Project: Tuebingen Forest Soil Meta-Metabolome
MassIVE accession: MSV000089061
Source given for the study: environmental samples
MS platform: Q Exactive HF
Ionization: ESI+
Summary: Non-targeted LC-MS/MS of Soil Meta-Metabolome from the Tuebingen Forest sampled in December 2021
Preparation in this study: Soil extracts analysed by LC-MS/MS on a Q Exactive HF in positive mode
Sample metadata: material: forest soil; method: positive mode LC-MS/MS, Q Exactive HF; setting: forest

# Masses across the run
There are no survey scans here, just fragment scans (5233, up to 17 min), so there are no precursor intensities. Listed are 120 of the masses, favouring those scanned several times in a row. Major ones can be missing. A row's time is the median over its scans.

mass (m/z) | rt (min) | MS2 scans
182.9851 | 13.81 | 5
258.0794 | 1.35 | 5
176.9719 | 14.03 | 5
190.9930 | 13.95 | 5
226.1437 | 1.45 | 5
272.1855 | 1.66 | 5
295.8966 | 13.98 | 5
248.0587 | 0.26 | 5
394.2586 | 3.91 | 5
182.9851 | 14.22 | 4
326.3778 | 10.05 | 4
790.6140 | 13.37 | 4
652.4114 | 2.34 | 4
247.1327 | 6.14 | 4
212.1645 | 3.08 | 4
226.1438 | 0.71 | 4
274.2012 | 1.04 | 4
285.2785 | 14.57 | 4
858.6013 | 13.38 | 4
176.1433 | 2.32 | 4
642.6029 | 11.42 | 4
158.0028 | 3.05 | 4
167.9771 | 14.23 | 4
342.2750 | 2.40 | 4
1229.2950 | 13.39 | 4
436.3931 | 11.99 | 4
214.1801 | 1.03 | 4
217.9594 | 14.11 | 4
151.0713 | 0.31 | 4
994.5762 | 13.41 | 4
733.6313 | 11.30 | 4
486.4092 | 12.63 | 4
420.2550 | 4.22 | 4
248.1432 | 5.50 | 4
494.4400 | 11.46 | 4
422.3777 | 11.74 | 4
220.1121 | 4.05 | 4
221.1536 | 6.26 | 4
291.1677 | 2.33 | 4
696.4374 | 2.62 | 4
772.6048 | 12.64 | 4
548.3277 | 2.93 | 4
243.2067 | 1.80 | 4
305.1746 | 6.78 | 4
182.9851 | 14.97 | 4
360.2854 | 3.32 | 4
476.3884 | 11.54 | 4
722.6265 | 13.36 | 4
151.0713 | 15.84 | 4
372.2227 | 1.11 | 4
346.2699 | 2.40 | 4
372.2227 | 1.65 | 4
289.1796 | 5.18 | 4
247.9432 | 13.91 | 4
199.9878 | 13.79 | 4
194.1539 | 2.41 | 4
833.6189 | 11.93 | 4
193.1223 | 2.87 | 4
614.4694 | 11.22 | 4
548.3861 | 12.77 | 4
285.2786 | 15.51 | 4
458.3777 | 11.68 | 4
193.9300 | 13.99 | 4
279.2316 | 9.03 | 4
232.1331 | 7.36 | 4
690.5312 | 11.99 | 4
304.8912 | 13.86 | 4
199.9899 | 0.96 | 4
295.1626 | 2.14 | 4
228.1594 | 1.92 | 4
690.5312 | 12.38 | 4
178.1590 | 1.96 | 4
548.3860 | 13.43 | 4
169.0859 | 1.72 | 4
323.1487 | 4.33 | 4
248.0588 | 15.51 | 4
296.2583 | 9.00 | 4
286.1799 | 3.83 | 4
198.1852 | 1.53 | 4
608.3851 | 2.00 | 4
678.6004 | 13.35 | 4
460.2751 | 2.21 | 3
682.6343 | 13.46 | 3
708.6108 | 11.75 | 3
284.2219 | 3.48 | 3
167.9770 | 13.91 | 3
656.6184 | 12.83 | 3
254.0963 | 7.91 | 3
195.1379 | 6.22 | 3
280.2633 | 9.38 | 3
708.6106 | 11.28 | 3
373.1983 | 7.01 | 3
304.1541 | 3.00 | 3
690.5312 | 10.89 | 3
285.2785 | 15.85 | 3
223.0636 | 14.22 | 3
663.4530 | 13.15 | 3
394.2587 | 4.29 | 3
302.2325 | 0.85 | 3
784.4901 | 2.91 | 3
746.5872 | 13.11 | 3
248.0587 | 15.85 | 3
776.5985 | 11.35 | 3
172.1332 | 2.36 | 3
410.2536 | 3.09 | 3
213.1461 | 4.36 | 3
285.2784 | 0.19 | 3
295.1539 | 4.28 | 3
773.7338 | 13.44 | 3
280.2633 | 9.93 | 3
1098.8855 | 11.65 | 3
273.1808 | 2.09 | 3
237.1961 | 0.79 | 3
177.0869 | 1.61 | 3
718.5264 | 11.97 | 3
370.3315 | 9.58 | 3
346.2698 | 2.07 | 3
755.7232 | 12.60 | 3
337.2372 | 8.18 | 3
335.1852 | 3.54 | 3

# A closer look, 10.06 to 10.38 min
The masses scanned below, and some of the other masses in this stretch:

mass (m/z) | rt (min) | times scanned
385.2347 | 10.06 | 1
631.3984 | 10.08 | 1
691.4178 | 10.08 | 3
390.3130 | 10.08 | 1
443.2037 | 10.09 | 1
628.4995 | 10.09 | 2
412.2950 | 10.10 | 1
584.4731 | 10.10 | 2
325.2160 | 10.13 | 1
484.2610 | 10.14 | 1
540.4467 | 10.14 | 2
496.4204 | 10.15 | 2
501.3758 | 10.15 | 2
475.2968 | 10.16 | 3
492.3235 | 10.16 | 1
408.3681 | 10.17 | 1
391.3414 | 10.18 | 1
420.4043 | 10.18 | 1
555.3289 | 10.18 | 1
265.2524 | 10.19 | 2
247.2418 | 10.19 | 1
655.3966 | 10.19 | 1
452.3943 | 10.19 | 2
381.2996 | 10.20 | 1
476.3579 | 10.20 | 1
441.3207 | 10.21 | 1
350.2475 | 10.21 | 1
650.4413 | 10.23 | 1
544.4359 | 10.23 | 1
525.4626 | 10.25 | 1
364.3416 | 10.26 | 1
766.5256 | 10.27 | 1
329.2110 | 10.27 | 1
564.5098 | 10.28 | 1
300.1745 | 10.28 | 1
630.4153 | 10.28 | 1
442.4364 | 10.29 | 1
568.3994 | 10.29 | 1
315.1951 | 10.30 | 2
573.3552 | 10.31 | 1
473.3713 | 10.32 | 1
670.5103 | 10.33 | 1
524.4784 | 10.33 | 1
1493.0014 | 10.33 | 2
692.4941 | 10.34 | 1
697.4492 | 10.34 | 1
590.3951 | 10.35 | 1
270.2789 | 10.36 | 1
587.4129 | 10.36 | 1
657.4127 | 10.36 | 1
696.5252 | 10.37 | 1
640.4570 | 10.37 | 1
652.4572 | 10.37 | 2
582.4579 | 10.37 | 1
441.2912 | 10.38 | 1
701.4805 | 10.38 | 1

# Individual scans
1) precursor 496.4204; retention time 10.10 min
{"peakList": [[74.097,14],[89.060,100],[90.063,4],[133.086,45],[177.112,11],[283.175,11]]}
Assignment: Likely formula C26H54O7 ([M+NH4]+, ion C26H58NO7+). Class: Organooxygen compounds.
Assigned peaks:
283.175 C12H27O7+

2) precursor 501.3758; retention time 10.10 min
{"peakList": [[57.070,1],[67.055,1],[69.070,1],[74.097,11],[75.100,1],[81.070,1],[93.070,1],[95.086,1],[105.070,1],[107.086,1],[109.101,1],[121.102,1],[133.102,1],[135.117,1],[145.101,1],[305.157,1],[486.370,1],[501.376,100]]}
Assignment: Appears at about the same time as scan 1, and together they fit one molecule, C26H54O7, as [M+NH4]+ there and [M+Na]+ here. That would make the ion C26H54NaO7+.

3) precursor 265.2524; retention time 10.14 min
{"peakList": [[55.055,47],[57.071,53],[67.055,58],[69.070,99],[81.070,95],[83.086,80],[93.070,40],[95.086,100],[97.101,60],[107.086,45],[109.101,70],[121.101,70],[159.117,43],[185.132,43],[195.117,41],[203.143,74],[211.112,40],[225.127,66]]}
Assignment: Ion formula C18H33O+; adduct and structure open.
Assigned peaks:
109.101 C8H13+
107.086 C8H11+
97.101 C7H13+
95.086 C7H11+
93.070 C7H9+
83.086 C6H11+
81.070 C6H9+
69.070 C5H9+
67.055 C5H7+
57.071 C4H9+
55.055 C4H7+

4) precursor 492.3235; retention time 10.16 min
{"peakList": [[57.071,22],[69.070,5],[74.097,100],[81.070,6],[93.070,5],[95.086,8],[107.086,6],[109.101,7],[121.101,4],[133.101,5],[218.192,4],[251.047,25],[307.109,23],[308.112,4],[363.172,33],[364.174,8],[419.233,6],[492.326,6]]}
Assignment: Ion formula C28H47NO4P+; adduct and structure open. This ion alone may not settle the call.
Assigned peaks:
492.326 precursor
363.172 C20H28O4P+
307.109 C16H20O4P+
251.047 C12H12O4P+
109.101 C8H13+
107.086 C8H11+
95.086 C7H11+
93.070 C7H9+
81.070 C6H9+
69.070 C5H9+
57.071 C4H9+

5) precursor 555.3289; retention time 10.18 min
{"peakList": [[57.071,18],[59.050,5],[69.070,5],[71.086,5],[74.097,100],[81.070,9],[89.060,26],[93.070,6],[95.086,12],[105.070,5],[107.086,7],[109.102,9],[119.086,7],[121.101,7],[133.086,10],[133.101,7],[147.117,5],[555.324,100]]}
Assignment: Low-mass fragments fit 119.086 C9H11+, 109.102 C8H13+, 107.086 C8H11+, 95.086 C7H11+, 93.070 C7H9+, 89.060 C4H9O2+, 81.070 C6H9+, 74.097 C4H12N+, 69.070 C5H9+, 59.050 C3H7O+. Often a marker: 89.060 (polyethylene glycol unit); isomers are possible. No formula scored well. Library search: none.

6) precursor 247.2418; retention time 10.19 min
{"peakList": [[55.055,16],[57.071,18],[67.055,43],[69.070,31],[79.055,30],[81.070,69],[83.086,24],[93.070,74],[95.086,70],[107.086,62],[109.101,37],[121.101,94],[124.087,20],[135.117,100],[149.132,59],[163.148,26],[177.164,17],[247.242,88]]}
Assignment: Ion formula C18H31+; adduct and structure open.
Assigned peaks:
247.242 precursor
177.164 C13H21+ (C5H10 lost)
163.148 C12H19+ (C6H12 lost)
149.132 C11H17+ (C7H14 lost)
135.117 C10H15+
109.101 C8H13+
107.086 C8H11+
95.086 C7H11+
93.070 C7H9+
83.086 C6H11+
81.070 C6H9+
79.055 C6H7+
69.070 C5H9+
67.055 C5H7+
57.071 C4H9+
55.055 C4H7+

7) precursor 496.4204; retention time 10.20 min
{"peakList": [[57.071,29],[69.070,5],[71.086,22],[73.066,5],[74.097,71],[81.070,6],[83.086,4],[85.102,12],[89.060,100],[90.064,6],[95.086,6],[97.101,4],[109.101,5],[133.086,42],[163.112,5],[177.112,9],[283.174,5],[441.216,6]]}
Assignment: Ion formula C26H58NO7+; adduct and structure open.
Assigned peaks:
163.112 C11H15O+
109.101 C8H13+
97.101 C7H13+
95.086 C7H11+
85.102 C6H13+
83.086 C6H11+
81.070 C6H9+
73.066 C4H9O+
71.086 C5H11+
69.070 C5H9+
57.071 C4H9+

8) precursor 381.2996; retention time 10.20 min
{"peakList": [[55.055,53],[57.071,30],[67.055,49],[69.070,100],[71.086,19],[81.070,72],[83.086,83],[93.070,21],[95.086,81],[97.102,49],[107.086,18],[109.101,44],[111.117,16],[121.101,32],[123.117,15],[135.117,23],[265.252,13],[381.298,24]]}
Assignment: Ion formula C23H41O4+; adduct and structure open. Class: Glycerolipids.
Assigned peaks:
381.298 precursor
265.252 C18H33O+
135.117 C10H15+
123.117 C9H15+
111.117 C8H15+
109.101 C8H13+
107.086 C8H11+
97.102 C7H13+
95.086 C7H11+
93.070 C7H9+
83.086 C6H11+
81.070 C6H9+
71.086 C5H11+
69.070 C5H9+
67.055 C5H7+
57.071 C4H9+
55.055 C4H7+

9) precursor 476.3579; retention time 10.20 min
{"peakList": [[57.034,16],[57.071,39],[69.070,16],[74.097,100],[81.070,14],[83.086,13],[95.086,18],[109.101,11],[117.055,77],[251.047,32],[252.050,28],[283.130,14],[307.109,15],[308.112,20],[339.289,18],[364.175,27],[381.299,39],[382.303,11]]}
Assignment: Ion formula C25H50NO7+; adduct and structure open.
Assigned peaks:
339.289 C21H39O3+
117.055 C5H9O3+
109.101 C8H13+
95.086 C7H11+
83.086 C6H11+
81.070 C6H9+
69.070 C5H9+
57.071 C4H9+
57.034 C3H5O+

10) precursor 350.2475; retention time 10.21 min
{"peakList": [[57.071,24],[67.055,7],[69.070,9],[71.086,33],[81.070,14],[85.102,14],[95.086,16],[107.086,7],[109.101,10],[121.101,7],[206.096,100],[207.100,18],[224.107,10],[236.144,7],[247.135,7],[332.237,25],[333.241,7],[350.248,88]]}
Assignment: Ion formula C24H32NO+; adduct and structure open.
Assigned peaks:
350.248 precursor
332.237 C24H30N+ (H2O lost)
236.144 C17H18N+
224.107 C15H14NO+
206.096 C15H12N+
109.101 C8H13+
107.086 C8H11+
95.086 C7H11+
85.102 C6H13+
81.070 C6H9+
71.086 C5H11+
69.070 C5H9+
67.055 C5H7+
57.071 C4H9+

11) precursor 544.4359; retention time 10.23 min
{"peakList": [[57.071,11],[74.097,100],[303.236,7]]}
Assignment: Ion formula C34H58NO4+; adduct and structure open.
Assigned peaks:
57.071 C4H9+

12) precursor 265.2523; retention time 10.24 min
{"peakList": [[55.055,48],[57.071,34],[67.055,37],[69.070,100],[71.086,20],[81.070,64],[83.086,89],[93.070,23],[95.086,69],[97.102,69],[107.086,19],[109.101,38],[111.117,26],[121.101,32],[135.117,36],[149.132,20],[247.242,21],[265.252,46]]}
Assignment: Likely formula C18H34O2 ([M+H-H2O]+, ion C18H33O+). Class: Fatty Acyls.
Assigned peaks:
265.252 precursor
247.242 C18H31+ (H2O lost)
149.132 C11H17+
135.117 C10H15+
111.117 C8H15+
109.101 C8H13+
107.086 C8H11+
97.102 C7H13+
95.086 C7H11+
93.070 C7H9+
83.086 C6H11+
81.070 C6H9+
71.086 C5H11+
69.070 C5H9+
67.055 C5H7+
57.071 C4H9+
55.055 C4H7+

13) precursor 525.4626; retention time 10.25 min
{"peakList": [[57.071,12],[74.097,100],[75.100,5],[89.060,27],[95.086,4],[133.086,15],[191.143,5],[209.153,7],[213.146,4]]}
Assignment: Low-mass fragments fit 89.060 C4H9O2+, 74.097 C4H12N+. Often a marker: 89.060 (polyethylene glycol unit); isomers are possible. No formula scored well. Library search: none.

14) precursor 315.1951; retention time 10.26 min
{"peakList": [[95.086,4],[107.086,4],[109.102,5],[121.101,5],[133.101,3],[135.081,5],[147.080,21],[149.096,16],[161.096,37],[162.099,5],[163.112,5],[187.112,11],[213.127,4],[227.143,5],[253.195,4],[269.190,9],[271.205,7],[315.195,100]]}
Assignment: Ion formula C20H27O3+; adduct and structure open.
Assigned peaks:
315.195 precursor
269.190 C19H25O+ (CH2O2 lost)
253.195 C19H25+ (CH2O3 lost)
227.143 C16H19O+ (C4H8O2 lost)
213.127 C15H17O+
187.112 C13H15O+
163.112 C11H15O+
161.096 C11H13O+
149.096 C10H13O+
147.080 C10H11O+
135.081 C9H11O+
109.102 C8H13+
107.086 C8H11+
95.086 C7H11+

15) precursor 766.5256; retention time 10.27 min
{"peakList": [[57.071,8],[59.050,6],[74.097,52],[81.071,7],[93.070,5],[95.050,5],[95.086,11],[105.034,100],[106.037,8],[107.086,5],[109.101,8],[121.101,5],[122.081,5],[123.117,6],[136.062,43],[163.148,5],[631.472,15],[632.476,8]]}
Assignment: Low-mass fragments fit 136.062 C5H6N5+, 123.117 C9H15+, 109.101 C8H13+, 95.086 C7H11+. Often a marker: 136.062 (protonated adenine); isomers are possible. No formula scored well. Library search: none.

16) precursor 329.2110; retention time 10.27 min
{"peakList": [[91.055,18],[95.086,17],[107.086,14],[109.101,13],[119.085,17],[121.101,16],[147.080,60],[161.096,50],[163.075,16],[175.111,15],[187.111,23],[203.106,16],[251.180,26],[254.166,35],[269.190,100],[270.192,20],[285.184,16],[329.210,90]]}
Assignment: Ion formula C21H29O3+; adduct and structure open.
Assigned peaks:
329.210 precursor
269.190 C19H25O+ (C2H4O2 lost)
254.166 C18H22O+•
251.180 C19H23+ (C2H6O3 lost)
187.111 C13H15O+
175.111 C12H15O+
163.075 C10H11O2+
161.096 C11H13O+
147.080 C10H11O+
119.085 C9H11+
109.101 C8H13+
107.086 C8H11+
95.086 C7H11+
91.055 C7H7+

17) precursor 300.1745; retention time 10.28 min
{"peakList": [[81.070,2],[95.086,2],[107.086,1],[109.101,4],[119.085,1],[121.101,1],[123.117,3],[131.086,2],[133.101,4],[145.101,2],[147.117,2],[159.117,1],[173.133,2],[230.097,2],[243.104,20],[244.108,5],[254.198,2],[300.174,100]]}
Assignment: Ion formula probably C22H22N+.
Assigned peaks:
300.174 precursor
243.104 C18H13N+•
230.097 C17H12N+ (C5H10 lost)
173.133 C13H17+
123.117 C9H15+
119.085 C9H11+
109.101 C8H13+
107.086 C8H11+
95.086 C7H11+
81.070 C6H9+

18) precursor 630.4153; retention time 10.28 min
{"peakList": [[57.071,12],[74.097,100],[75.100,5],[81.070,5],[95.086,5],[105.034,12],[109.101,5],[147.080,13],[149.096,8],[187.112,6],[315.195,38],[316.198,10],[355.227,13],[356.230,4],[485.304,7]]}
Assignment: Ion formula probably C40H56NO5+. This ion alone may not settle the call.
Assigned peaks:
355.227 C23H31O3+
315.195 C20H27O3+
187.112 C13H15O+
149.096 C10H13O+
147.080 C10H11O+
109.101 C8H13+
105.034 C7H5O+
95.086 C7H11+
81.070 C6H9+
74.097 C4H12N+
57.071 C4H9+

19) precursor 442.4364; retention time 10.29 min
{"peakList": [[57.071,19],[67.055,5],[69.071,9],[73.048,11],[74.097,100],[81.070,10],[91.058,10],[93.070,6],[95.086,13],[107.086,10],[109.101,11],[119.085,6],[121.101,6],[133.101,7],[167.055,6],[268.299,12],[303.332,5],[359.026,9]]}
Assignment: Low-mass fragments fit 109.101 C8H13+, 107.086 C8H11+, 95.086 C7H11+, 93.070 C7H9+, 81.070 C6H9+, 74.097 C4H12N+, 67.055 C5H7+. Formula candidates: C26H56N3O2+, score 0.21. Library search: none.

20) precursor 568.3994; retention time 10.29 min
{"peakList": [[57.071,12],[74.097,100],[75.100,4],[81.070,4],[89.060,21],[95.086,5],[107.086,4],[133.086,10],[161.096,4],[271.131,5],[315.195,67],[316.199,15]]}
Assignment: Ion formula probably C35H54NO5+.
Assigned peaks:
315.195 C20H27O3+
161.096 C11H13O+
107.086 C8H11+
95.086 C7H11+
81.070 C6H9+
74.097 C4H12N+
57.071 C4H9+

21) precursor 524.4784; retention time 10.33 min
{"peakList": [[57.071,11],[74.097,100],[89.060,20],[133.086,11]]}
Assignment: Low-mass fragments fit 89.060 C4H9O2+, 74.097 C4H12N+. Often a marker: 89.060 (polyethylene glycol unit); isomers are possible. No formula scored well. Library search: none.

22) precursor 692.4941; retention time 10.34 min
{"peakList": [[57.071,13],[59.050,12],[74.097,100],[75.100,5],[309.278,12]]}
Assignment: Ion formula probably C34H71NNaO11+. This ion alone may not settle the call.
Assigned peaks:
309.278 C20H37O2+
74.097 C4H12N+
59.050 C3H7O+
57.071 C4H9+

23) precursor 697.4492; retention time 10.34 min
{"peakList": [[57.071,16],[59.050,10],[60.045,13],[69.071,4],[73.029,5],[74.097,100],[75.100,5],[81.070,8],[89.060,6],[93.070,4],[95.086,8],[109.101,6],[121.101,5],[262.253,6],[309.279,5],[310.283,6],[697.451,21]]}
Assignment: Low-mass fragments fit 109.101 C8H13+, 95.086 C7H11+, 89.060 C4H9O2+, 81.070 C6H9+, 74.097 C4H12N+. No formula scored well. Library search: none.

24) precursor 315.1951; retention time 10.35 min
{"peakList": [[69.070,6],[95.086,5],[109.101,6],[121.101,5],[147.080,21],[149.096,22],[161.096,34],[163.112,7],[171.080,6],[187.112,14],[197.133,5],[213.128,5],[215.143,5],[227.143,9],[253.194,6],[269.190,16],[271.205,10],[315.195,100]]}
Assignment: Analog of 9-hydroxy-1,4a-dimethyl-7-propan-2-yl-2,3,4,9,10,10a-hexahydrophenanthrene-1-carboxylic acid (CC(C)c1ccc2c(c1)C(O)CC1C(C)(C(=O)O)CCCC21C); mass difference -2.0157, -H2. So [M+H]+ of C20H26O3. The scaffold is a hypothesis.
Assigned peaks:
315.195 precursor
271.205 C19H27O+ (CO2 lost)
269.190 C19H25O+ (CH2O2 lost)
215.143 C15H19O+
213.128 C15H17O+
197.133 C15H17+
187.112 C13H15O+
171.080 C12H11O+
163.112 C11H15O+
161.096 C11H13O+
149.096 C10H13O+
147.080 C10H11O+
109.101 C8H13+
95.086 C7H11+
69.070 C5H9+

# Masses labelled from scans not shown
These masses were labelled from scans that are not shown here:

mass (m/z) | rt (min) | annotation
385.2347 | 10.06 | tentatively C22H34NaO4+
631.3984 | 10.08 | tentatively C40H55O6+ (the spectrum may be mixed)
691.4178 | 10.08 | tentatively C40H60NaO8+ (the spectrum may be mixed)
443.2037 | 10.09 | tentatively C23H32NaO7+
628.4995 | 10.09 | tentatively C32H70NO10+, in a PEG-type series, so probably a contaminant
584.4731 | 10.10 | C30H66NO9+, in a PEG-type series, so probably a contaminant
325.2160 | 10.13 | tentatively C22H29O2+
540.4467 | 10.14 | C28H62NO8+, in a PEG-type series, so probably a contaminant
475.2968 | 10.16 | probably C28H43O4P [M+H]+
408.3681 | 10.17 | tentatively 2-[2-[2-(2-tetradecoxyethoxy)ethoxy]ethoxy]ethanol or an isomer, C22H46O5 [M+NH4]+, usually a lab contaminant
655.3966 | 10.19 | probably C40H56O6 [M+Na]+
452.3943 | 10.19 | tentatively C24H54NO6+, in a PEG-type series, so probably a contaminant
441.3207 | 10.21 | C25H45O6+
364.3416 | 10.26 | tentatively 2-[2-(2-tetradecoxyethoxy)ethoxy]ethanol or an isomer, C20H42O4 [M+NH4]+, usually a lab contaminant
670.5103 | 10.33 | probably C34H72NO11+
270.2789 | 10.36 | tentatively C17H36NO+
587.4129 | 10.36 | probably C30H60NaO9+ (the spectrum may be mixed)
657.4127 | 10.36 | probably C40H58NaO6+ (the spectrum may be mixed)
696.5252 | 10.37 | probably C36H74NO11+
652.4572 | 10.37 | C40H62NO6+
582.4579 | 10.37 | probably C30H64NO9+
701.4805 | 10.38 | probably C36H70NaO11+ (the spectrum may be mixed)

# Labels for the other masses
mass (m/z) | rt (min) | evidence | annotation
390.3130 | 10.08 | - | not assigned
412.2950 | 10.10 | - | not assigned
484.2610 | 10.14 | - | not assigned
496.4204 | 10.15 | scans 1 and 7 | probably C26H54O7 [M+NH4]+, in a PEG-type series, so probably a contaminant
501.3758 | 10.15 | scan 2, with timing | probably [M+Na]+ of the molecule that gives 496.4204 (C26H54O7), in a PEG-type series, so probably a contaminant
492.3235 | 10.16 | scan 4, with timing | probably [M+NH4]+ of the molecule that gives 475.2968 (C28H43O4P)
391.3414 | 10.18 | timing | probably [M+H]+ of the molecule that gives 408.3681 (C22H46O5), usually a lab contaminant
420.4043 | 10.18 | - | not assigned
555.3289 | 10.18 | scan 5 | not assigned
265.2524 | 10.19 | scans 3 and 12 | probably C18H34O2 [M+H-H2O]+
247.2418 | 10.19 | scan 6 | C18H31+
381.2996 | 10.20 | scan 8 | C23H41O4+
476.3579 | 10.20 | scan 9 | C25H50NO7+
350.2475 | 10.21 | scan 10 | C24H32NO+
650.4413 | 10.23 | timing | probably [M+NH4]+ of the molecule that gives 655.3966 (C40H56O6)
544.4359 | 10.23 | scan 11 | C34H58NO4+
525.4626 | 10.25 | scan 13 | not assigned
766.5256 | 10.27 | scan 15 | not assigned
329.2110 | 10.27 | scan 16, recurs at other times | C21H29O3+ (perhaps background, or a peak's tail)
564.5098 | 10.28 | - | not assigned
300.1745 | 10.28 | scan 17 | tentatively C22H22N+
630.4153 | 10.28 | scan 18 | tentatively C40H56NO5+
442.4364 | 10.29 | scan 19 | not assigned
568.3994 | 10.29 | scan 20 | tentatively C35H54NO5+
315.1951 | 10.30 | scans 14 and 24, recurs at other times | probably C20H26O3 [M+H]+ (perhaps background, or a peak's tail)
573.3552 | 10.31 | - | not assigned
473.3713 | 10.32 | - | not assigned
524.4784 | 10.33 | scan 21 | not assigned
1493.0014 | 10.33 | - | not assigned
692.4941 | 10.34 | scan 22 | tentatively C34H71NNaO11+
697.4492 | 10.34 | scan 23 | not assigned
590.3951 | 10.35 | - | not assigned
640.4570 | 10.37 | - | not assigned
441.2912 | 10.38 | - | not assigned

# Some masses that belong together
- At 10.15 min, 2 masses probably come from one molecule, C26H54O7, in a PEG-type series, so probably a contaminant: 496.4204 [M+NH4]+ and 501.3758 [M+Na]+.
- At 10.16 min, 2 masses probably come from one molecule, C28H43O4P: 475.2968 [M+H]+ and 492.3235 [M+NH4]+.
- At 10.17 min, 2 masses probably come from one molecule, tentatively 2-[2-[2-(2-tetradecoxyethoxy)ethoxy]ethoxy]ethanol or an isomer (C22H46O5), usually a lab contaminant: 408.3681 [M+NH4]+ and 391.3414 [M+H]+.
- At 10.19 min, 2 masses probably come from one molecule, C40H56O6: 655.3966 [M+Na]+ and 650.4413 [M+NH4]+.